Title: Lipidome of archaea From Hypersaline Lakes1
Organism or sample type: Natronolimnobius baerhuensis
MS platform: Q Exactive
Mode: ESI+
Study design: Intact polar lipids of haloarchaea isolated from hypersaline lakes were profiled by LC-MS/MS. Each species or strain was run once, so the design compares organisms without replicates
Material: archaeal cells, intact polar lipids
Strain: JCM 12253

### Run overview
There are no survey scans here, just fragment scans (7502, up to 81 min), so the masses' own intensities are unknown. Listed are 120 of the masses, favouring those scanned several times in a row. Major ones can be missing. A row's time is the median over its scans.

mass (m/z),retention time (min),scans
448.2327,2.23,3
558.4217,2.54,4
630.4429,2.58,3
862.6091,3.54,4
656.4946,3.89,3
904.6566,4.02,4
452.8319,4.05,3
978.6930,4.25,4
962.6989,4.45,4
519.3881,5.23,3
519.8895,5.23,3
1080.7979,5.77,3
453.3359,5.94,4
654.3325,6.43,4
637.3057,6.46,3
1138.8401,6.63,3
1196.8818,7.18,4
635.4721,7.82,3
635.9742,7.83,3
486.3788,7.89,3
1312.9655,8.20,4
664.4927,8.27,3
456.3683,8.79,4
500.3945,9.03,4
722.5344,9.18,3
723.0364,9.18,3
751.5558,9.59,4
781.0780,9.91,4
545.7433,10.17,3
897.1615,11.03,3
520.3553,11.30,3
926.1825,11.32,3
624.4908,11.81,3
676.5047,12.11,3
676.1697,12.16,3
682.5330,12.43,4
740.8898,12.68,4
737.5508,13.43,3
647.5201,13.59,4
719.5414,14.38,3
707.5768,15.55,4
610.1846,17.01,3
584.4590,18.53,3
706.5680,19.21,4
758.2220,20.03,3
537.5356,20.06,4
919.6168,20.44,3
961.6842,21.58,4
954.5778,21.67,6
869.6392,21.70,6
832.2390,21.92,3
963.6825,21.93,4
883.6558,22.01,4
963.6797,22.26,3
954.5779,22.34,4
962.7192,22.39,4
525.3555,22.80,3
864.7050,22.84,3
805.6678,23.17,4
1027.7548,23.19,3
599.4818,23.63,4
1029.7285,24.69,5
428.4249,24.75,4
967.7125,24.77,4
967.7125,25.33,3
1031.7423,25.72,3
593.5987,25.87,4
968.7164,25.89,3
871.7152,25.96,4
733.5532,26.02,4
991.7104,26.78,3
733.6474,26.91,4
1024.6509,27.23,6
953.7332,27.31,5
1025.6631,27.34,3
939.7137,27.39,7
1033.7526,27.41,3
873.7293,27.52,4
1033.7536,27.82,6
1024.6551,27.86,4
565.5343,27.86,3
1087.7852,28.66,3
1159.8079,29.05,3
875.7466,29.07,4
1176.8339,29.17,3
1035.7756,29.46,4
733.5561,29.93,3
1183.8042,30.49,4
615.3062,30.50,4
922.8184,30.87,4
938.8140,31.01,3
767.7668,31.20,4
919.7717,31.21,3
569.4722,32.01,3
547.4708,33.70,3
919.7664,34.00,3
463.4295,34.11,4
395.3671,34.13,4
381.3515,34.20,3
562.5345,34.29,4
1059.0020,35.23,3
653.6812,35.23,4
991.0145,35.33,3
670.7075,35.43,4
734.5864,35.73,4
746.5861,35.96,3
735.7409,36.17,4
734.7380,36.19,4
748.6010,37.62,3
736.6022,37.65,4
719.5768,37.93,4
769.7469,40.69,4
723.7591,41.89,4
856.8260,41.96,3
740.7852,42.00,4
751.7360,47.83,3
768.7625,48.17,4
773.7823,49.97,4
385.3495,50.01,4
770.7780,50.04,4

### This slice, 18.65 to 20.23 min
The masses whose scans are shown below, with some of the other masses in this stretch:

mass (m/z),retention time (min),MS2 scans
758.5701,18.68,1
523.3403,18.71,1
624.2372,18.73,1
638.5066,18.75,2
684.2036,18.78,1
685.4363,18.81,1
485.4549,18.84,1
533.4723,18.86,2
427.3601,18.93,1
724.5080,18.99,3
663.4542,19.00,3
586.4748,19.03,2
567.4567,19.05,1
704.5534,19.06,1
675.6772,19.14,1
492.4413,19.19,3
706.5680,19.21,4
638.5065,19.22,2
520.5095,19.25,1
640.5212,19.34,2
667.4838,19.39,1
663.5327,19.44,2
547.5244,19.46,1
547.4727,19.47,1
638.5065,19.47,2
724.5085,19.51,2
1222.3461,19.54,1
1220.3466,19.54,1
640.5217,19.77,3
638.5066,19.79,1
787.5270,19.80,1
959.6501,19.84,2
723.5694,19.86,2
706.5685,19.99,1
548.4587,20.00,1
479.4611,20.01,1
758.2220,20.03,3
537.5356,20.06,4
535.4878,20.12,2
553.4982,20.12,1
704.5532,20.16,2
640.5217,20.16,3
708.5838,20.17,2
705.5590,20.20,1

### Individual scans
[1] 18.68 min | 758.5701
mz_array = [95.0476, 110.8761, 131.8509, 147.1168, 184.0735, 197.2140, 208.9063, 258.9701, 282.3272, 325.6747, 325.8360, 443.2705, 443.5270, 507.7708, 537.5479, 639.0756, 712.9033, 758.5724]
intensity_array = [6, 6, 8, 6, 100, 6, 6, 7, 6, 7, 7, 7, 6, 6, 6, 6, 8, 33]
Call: Lipid: PC 34:2 (C42H80NO8P, [M+H]+). Only the total of carbons and double bonds is known.
Assigned peaks:
m/z 147.1168 C11H15+
m/z 184.0735 C5H15NO4P+
m/z 758.5724 C42H81NO8P+ (precursor)

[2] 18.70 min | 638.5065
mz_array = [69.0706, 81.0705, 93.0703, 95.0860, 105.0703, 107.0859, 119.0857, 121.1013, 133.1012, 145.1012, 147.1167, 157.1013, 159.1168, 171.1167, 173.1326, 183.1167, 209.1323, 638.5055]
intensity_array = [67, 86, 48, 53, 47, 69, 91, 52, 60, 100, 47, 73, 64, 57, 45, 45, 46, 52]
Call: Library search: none. No formula scored well. Small ions: 173.1326 C13H17+, 133.1012 C10H13+, 121.1013 C9H13+, 119.0857 C9H11+, 107.0859 C8H11+, 105.0703 C8H9+, 95.0860 C7H11+, 93.0703 C7H9+, 81.0705 C6H9+, 69.0706 C5H9+.

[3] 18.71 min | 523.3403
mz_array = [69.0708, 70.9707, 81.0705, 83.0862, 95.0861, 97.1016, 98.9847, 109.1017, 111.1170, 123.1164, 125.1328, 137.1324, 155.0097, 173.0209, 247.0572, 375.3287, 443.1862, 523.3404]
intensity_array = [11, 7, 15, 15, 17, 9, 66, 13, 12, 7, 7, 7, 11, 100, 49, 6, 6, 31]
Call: Ion C26H52O8P+, likely [M+H]+ of C26H51O8P; structure open. (p = 0.80). Class: Glycerophospholipids.
Assigned peaks:
m/z 69.0708 C5H9+
m/z 81.0705 C6H9+
m/z 83.0862 C6H11+
m/z 95.0861 C7H11+
m/z 97.1016 C7H13+
m/z 98.9847 H4O4P+
m/z 109.1017 C8H13+
m/z 111.1170 C8H15+
m/z 123.1164 C9H15+
m/z 125.1328 C9H17+
m/z 137.1324 C10H17+
m/z 173.0209 C3H10O6P+
m/z 523.3404 C26H52O8P+ (precursor)

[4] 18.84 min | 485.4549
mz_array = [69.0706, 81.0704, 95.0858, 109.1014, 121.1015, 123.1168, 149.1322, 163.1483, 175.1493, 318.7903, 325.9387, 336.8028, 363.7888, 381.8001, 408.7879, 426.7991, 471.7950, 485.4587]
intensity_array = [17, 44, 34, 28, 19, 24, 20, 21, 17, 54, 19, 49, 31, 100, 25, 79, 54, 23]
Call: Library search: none. No formula scored well. Small ions: 163.1483 C12H19+, 123.1168 C9H15+, 121.1015 C9H13+, 109.1014 C8H13+, 95.0858 C7H11+, 81.0704 C6H9+, 69.0706 C5H9+.

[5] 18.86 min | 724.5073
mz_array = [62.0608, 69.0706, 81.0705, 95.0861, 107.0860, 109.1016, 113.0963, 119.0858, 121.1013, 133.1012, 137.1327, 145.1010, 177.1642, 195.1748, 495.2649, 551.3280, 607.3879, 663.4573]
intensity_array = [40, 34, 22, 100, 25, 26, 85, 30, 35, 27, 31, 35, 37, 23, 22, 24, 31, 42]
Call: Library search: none. No formula scored well. Small ions: 137.1327 C10H17+, 133.1012 C10H13+, 121.1013 C9H13+, 119.0858 C9H11+, 113.0963 C7H13O+, 109.1016 C8H13+, 107.0860 C8H11+, 95.0861 C7H11+, 81.0705 C6H9+, 69.0706 C5H9+, 62.0608 C2H8NO+.

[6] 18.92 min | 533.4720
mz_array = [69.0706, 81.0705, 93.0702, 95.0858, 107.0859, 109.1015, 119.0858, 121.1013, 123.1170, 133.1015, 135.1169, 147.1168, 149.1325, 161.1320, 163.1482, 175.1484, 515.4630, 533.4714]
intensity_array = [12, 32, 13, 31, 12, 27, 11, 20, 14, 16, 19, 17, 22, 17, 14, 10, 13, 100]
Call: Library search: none. Tentative formulas, best first: C38H61O+, score 0.85. If C38H61O+: fragment formulas: 515.4630 C38H59+, 175.1484 C13H19+, 163.1482 C12H19+, 149.1325 C11H17+, 147.1168 C11H15+, 135.1169 C10H15+, 133.1015 C10H13+, 123.1170 C9H15+, 121.1013 C9H13+, 119.0858 C9H11+, 109.1015 C8H13+, 107.0859 C8H11+, 95.0858 C7H11+, 93.0702 C7H9+, 81.0705 C6H9+, 69.0706 C5H9+. Mass differences fit H2O to 515.4630.

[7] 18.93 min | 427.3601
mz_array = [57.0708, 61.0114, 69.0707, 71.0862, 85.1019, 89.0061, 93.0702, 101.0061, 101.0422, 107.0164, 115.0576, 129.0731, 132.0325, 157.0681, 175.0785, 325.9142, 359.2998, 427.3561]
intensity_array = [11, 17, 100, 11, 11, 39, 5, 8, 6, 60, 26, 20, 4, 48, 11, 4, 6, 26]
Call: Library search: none. No formula scored well. Small ions: 85.1019 C6H13+, 71.0862 C5H11+, 69.0707 C5H9+.

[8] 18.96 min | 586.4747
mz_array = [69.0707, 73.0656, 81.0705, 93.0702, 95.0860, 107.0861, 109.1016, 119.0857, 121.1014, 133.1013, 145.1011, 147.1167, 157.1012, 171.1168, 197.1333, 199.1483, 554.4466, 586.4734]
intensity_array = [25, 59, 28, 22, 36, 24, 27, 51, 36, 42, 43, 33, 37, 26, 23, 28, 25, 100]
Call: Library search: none. No formula scored well. Small ions: 133.1013 C10H13+, 121.1014 C9H13+, 119.0857 C9H11+, 109.1016 C8H13+, 107.0861 C8H11+, 95.0860 C7H11+, 93.0702 C7H9+, 81.0705 C6H9+, 73.0656 C4H9O+, 69.0707 C5H9+.

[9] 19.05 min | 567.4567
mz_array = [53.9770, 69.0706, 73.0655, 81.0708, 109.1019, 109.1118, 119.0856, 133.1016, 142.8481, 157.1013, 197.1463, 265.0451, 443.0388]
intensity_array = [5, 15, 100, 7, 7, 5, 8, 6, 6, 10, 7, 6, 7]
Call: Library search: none. Tentative formulas, best first: C41H59O+, score 0.83. If C41H59O+: peaks explained: 157.1013 C12H13+, 133.1016 C10H13+, 119.0856 C9H11+, 109.1019 C8H13+, 81.0708 C6H9+, 73.0655 C4H9O+, 69.0706 C5H9+.

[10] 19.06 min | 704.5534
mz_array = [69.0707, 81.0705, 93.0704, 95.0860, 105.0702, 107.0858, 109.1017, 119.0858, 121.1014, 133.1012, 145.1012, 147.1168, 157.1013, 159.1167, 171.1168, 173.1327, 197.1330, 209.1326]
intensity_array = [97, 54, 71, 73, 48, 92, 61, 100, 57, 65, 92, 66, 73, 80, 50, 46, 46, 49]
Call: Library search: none. No formula scored well. Small ions: 173.1327 C13H17+, 157.1013 C12H13+, 121.1014 C9H13+, 119.0858 C9H11+, 109.1017 C8H13+, 107.0858 C8H11+, 105.0702 C8H9+, 95.0860 C7H11+, 93.0704 C7H9+, 81.0705 C6H9+, 69.0707 C5H9+.

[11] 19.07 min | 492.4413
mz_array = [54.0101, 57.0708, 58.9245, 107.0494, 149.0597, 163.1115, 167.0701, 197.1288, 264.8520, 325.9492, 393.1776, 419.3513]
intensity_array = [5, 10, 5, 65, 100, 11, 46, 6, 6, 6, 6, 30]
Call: The ion is C31H58NO3+. Another ion of the same compound would help confirm this. (p = 0.98).
Assigned peaks:
m/z 57.0708 C4H9+
m/z 107.0494 C7H7O+
m/z 149.0597 C9H9O2+
m/z 163.1115 C11H15O+
m/z 167.0701 C9H11O3+

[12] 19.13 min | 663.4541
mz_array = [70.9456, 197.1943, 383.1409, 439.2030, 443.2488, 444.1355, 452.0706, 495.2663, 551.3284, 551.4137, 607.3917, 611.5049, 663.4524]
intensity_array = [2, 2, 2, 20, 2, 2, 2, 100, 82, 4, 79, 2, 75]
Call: [M+H]+, C42H63O4P, CC(C)(C)c1ccc(OP(=O)(Oc2ccc(C(C)(C)C)cc2C(C)(C)C)Oc2ccc(C(C)(C)C)cc2C(C)(C)C)c(C(C)(C)C)c1, Tris(2,4-di-tert-butylphenyl)phosphate [level 2]. Belongs to Organic phosphoric acids and derivatives.
Assigned peaks:
m/z 495.2663 C30H40O4P+
m/z 607.3917 C38H56O4P+ (C4H8 lost)
m/z 663.4524 C42H64O4P+ (precursor)

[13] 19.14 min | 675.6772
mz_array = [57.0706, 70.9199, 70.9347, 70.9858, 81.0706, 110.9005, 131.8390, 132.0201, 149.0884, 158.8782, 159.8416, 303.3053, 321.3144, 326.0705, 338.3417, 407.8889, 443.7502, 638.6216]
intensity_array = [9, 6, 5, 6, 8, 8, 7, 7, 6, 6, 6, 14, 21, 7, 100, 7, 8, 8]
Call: Possibly a dimer of the ion at 338.3417. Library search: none. No formula scored well. Small ions: 81.0706 C6H9+, 57.0706 C4H9+.

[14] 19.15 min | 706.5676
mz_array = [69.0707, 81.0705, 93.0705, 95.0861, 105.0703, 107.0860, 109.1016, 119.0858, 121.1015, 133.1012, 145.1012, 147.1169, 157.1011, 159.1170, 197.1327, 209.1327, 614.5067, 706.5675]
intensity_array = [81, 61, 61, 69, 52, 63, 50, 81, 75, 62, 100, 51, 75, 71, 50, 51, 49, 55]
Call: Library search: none. No formula scored well. Small ions: 159.1170 C12H15+, 147.1169 C11H15+, 133.1012 C10H13+, 121.1015 C9H13+, 119.0858 C9H11+, 109.1016 C8H13+, 107.0860 C8H11+, 105.0703 C8H9+, 95.0861 C7H11+, 93.0705 C7H9+, 81.0705 C6H9+, 69.0707 C5H9+.

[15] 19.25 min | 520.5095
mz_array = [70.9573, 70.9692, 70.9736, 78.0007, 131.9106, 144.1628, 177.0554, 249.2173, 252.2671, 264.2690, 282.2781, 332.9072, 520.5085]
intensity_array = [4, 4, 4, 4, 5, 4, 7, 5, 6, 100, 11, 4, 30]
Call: [M+H-H2O]+ of Cer 18:1;O2/16:0, C34H67NO3 (rule-based lipid annotation). Double-bond positions are not determined.
Assigned peaks:
m/z 264.2690 C18H34N+
m/z 520.5085 C34H66NO2+ (precursor)

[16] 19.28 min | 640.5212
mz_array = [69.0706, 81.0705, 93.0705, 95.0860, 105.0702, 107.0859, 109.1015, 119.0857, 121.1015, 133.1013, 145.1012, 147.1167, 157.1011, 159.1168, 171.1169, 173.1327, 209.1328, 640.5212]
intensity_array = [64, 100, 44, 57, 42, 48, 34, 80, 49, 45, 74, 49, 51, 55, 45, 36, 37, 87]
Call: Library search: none. No formula scored well. Small ions: 173.1327 C13H17+, 145.1012 C11H13+, 133.1013 C10H13+, 121.1015 C9H13+, 119.0857 C9H11+, 109.1015 C8H13+, 107.0859 C8H11+, 105.0702 C8H9+, 95.0860 C7H11+, 93.0705 C7H9+, 81.0705 C6H9+, 69.0706 C5H9+.

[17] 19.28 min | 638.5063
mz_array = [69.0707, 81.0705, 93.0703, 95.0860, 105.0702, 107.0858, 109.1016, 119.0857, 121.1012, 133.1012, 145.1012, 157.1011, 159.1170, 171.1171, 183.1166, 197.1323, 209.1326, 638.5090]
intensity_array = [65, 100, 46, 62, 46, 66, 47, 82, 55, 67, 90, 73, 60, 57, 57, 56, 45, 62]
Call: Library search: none. No formula scored well. Small ions: 171.1171 C13H15+, 159.1170 C12H15+, 133.1012 C10H13+, 121.1012 C9H13+, 119.0857 C9H11+, 109.1016 C8H13+, 107.0858 C8H11+, 105.0702 C8H9+, 95.0860 C7H11+, 93.0703 C7H9+, 81.0705 C6H9+, 69.0707 C5H9+.

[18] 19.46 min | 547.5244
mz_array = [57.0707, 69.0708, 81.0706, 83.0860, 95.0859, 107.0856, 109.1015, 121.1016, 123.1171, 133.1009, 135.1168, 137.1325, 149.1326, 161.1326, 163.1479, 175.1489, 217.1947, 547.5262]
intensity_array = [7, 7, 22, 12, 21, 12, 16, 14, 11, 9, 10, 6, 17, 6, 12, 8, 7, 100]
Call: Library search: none. Tentative formulas, best first: C40H67+, score 0.64. If C40H67+: assigned product ions: 175.1489 C13H19+, 163.1479 C12H19+, 161.1326 C12H17+, 149.1326 C11H17+, 137.1325 C10H17+, 135.1168 C10H15+, 133.1009 C10H13+, 123.1171 C9H15+, 121.1016 C9H13+, 109.1015 C8H13+, 107.0856 C8H11+, 95.0859 C7H11+, 83.0860 C6H11+, 81.0706 C6H9+, 69.0708 C5H9+, 57.0707 C4H9+.

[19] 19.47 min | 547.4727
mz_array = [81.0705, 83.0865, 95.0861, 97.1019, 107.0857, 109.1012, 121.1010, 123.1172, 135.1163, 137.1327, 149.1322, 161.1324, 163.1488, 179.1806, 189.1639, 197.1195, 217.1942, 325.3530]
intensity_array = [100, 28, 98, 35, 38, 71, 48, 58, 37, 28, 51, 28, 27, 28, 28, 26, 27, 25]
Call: The ion is C35H63O4+. (p = 0.94).
Assigned peaks:
m/z 81.0705 C6H9+
m/z 83.0865 C6H11+
m/z 95.0861 C7H11+
m/z 97.1019 C7H13+
m/z 107.0857 C8H11+
m/z 109.1012 C8H13+
m/z 121.1010 C9H13+
m/z 123.1172 C9H15+
m/z 137.1327 C10H17+
m/z 149.1322 C11H17+
m/z 161.1324 C12H17+
m/z 163.1488 C12H19+
m/z 179.1806 C13H23+
m/z 189.1639 C14H21+

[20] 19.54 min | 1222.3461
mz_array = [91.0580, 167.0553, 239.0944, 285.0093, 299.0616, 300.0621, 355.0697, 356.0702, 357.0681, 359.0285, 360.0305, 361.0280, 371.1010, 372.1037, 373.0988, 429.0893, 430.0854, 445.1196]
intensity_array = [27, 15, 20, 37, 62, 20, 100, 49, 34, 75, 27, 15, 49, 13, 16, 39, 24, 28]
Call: Reads as siloxane background ion. (p = 0.95)

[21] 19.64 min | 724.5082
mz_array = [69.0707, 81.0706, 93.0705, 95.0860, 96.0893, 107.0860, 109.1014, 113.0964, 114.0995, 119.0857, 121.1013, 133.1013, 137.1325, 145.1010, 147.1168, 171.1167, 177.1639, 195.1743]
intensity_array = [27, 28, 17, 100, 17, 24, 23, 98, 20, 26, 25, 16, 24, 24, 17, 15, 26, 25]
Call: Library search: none. No formula scored well. Small ions: 137.1325 C10H17+, 133.1013 C10H13+, 121.1013 C9H13+, 119.0857 C9H11+, 113.0964 C7H13O+, 109.1014 C8H13+, 107.0860 C8H11+, 95.0860 C7H11+, 93.0705 C7H9+, 81.0706 C6H9+, 69.0707 C5H9+.

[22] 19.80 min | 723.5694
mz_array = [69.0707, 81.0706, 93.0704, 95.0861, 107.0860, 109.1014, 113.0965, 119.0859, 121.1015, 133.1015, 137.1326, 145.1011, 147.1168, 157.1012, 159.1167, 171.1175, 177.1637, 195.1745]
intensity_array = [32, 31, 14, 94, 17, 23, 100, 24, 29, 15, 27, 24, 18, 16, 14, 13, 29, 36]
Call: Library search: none. No formula scored well. Small ions: 171.1175 C13H15+, 137.1326 C10H17+, 133.1015 C10H13+, 121.1015 C9H13+, 119.0859 C9H11+, 113.0965 C7H13O+, 109.1014 C8H13+, 107.0860 C8H11+, 95.0861 C7H11+, 93.0704 C7H9+, 81.0706 C6H9+, 69.0707 C5H9+.

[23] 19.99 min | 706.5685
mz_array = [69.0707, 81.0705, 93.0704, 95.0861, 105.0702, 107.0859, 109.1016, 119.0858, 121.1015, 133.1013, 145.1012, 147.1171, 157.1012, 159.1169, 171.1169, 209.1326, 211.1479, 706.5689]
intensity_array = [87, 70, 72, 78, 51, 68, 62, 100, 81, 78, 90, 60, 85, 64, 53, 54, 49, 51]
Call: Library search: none. No formula scored well. Small ions: 147.1171 C11H15+, 145.1012 C11H13+, 133.1013 C10H13+, 121.1015 C9H13+, 119.0858 C9H11+, 109.1016 C8H13+, 107.0859 C8H11+, 105.0702 C8H9+, 95.0861 C7H11+, 93.0704 C7H9+, 81.0705 C6H9+, 69.0707 C5H9+.

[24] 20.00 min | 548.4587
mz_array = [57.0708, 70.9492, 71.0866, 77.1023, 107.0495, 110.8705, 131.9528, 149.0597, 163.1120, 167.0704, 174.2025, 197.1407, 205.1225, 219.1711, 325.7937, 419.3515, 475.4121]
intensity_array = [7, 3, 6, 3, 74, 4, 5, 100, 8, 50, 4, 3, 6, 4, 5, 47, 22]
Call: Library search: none. No formula scored well. Small ions: 163.1120 C11H15O+, 107.0495 C7H7O+.

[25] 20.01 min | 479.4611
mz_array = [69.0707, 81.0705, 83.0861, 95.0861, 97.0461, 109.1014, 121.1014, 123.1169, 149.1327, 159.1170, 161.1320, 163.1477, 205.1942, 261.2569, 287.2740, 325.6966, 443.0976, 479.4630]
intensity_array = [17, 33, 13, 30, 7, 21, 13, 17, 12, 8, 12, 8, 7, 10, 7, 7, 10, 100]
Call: Ion formula probably C35H59+. (p = 0.75).
Assigned peaks:
m/z 69.0707 C5H9+
m/z 81.0705 C6H9+
m/z 83.0861 C6H11+
m/z 95.0861 C7H11+
m/z 109.1014 C8H13+
m/z 121.1014 C9H13+
m/z 123.1169 C9H15+
m/z 149.1327 C11H17+
m/z 159.1170 C12H15+
m/z 287.2740 C21H35+
m/z 479.4630 C35H59+ (precursor)

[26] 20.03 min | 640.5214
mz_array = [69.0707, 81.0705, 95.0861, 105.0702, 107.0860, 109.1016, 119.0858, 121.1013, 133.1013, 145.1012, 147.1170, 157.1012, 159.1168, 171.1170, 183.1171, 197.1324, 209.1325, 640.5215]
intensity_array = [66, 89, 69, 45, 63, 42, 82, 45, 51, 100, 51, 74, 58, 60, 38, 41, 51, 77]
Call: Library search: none. No formula scored well. Small ions: 171.1170 C13H15+, 147.1170 C11H15+, 145.1012 C11H13+, 133.1013 C10H13+, 121.1013 C9H13+, 119.0858 C9H11+, 109.1016 C8H13+, 107.0860 C8H11+, 105.0702 C8H9+, 95.0861 C7H11+, 81.0705 C6H9+, 69.0707 C5H9+.

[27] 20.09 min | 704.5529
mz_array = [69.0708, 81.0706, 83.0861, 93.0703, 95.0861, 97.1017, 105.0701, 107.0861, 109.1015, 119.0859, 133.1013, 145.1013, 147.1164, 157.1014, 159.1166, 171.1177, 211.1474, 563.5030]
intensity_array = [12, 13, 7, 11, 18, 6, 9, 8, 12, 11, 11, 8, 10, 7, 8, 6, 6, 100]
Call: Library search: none. No formula scored well. Small ions: 171.1177 C13H15+, 157.1014 C12H13+, 145.1013 C11H13+, 133.1013 C10H13+, 119.0859 C9H11+, 109.1015 C8H13+, 107.0861 C8H11+, 105.0701 C8H9+, 97.1017 C7H13+, 95.0861 C7H11+, 93.0703 C7H9+, 83.0861 C6H11+, 81.0706 C6H9+.

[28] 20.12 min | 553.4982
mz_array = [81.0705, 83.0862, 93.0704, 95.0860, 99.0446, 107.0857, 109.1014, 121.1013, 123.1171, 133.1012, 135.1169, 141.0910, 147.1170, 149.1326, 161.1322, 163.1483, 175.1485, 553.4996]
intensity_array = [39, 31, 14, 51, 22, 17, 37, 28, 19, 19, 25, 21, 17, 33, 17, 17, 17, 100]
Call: Ion formula probably C38H65O2+. (p = 0.63).
Assigned peaks:
m/z 81.0705 C6H9+
m/z 83.0862 C6H11+
m/z 93.0704 C7H9+
m/z 95.0860 C7H11+
m/z 99.0446 C5H7O2+
m/z 107.0857 C8H11+
m/z 109.1014 C8H13+
m/z 121.1013 C9H13+
m/z 123.1171 C9H15+
m/z 133.1012 C10H13+
m/z 135.1169 C10H15+
m/z 141.0910 C8H13O2+
m/z 147.1170 C11H15+
m/z 149.1326 C11H17+
m/z 161.1322 C12H17+
m/z 163.1483 C12H19+
m/z 175.1485 C13H19+
m/z 553.4996 C38H65O2+ (precursor)

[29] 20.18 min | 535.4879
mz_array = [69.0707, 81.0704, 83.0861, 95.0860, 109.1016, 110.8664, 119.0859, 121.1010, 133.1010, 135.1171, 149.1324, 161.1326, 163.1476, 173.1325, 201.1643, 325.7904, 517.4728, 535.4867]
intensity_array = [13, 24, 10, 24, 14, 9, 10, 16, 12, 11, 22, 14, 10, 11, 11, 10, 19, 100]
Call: Ion formula probably C38H63O+. (p = 0.57).
Assigned peaks:
m/z 69.0707 C5H9+
m/z 81.0704 C6H9+
m/z 83.0861 C6H11+
m/z 95.0860 C7H11+
m/z 109.1016 C8H13+
m/z 119.0859 C9H11+
m/z 121.1010 C9H13+
m/z 133.1010 C10H13+
m/z 135.1171 C10H15+
m/z 149.1324 C11H17+
m/z 161.1326 C12H17+
m/z 173.1325 C13H17+
m/z 201.1643 C15H21+
m/z 535.4867 C38H63O+ (precursor)

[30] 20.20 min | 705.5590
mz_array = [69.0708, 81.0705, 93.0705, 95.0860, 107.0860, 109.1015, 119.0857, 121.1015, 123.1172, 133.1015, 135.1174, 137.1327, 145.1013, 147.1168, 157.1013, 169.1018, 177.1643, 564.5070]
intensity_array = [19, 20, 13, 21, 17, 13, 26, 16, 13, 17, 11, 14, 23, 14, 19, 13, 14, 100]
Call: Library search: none. No formula scored well. Small ions: 169.1018 C13H13+, 157.1013 C12H13+, 145.1013 C11H13+, 137.1327 C10H17+, 135.1174 C10H15+, 133.1015 C10H13+, 123.1172 C9H15+, 121.1015 C9H13+, 119.0857 C9H11+, 109.1015 C8H13+, 107.0860 C8H11+, 95.0860 C7H11+, 93.0705 C7H9+, 81.0705 C6H9+.

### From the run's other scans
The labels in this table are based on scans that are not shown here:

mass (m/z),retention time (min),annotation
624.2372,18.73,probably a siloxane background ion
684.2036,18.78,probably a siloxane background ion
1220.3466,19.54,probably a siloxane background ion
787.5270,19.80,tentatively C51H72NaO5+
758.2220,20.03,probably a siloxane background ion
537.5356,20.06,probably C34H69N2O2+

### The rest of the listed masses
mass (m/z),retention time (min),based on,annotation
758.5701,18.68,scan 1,"PC 34:2, C42H80NO8P [M+H]+"
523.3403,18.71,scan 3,probably C26H51O8P [M+H]+
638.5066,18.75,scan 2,not assigned
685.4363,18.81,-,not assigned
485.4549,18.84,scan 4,not assigned
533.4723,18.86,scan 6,not assigned
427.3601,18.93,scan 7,not assigned
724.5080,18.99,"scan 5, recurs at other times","not assigned (perhaps background, or a peak's tail)"
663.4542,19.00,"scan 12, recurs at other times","putatively Tris(2,4-di-tert-butylphenyl)phosphate, C42H63O4P [M+H]+, usually a lab contaminant (perhaps background, or a peak's tail)"
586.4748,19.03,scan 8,not assigned
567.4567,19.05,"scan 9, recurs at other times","not assigned (perhaps background, or a peak's tail)"
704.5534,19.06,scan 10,not assigned
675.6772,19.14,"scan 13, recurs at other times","not assigned (perhaps background, or a peak's tail)"
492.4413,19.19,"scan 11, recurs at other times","probably C31H58NO3+ (perhaps background, or a peak's tail)"
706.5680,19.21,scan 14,not assigned
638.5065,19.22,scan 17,not assigned
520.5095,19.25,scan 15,"Cer 18:1;O2/16:0, C34H67NO3 [M+H-H2O]+"
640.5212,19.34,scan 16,not assigned
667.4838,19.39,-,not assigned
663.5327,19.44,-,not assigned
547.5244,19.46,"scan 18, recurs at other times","not assigned (perhaps background, or a peak's tail)"
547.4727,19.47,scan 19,C35H63O4+
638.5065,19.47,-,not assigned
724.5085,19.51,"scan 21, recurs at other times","not assigned (perhaps background, or a peak's tail)"
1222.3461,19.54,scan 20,probably a siloxane background ion
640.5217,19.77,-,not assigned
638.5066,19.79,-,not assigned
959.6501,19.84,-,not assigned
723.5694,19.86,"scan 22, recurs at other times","not assigned (perhaps background, or a peak's tail)"
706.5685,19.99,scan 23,not assigned
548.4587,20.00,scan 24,not assigned
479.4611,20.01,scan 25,tentatively C35H59+
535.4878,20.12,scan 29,tentatively C38H63O+
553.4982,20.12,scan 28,tentatively C38H65O2+
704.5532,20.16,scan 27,not assigned
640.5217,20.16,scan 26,not assigned
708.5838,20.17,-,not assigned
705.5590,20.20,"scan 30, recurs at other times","not assigned (perhaps background, or a peak's tail)"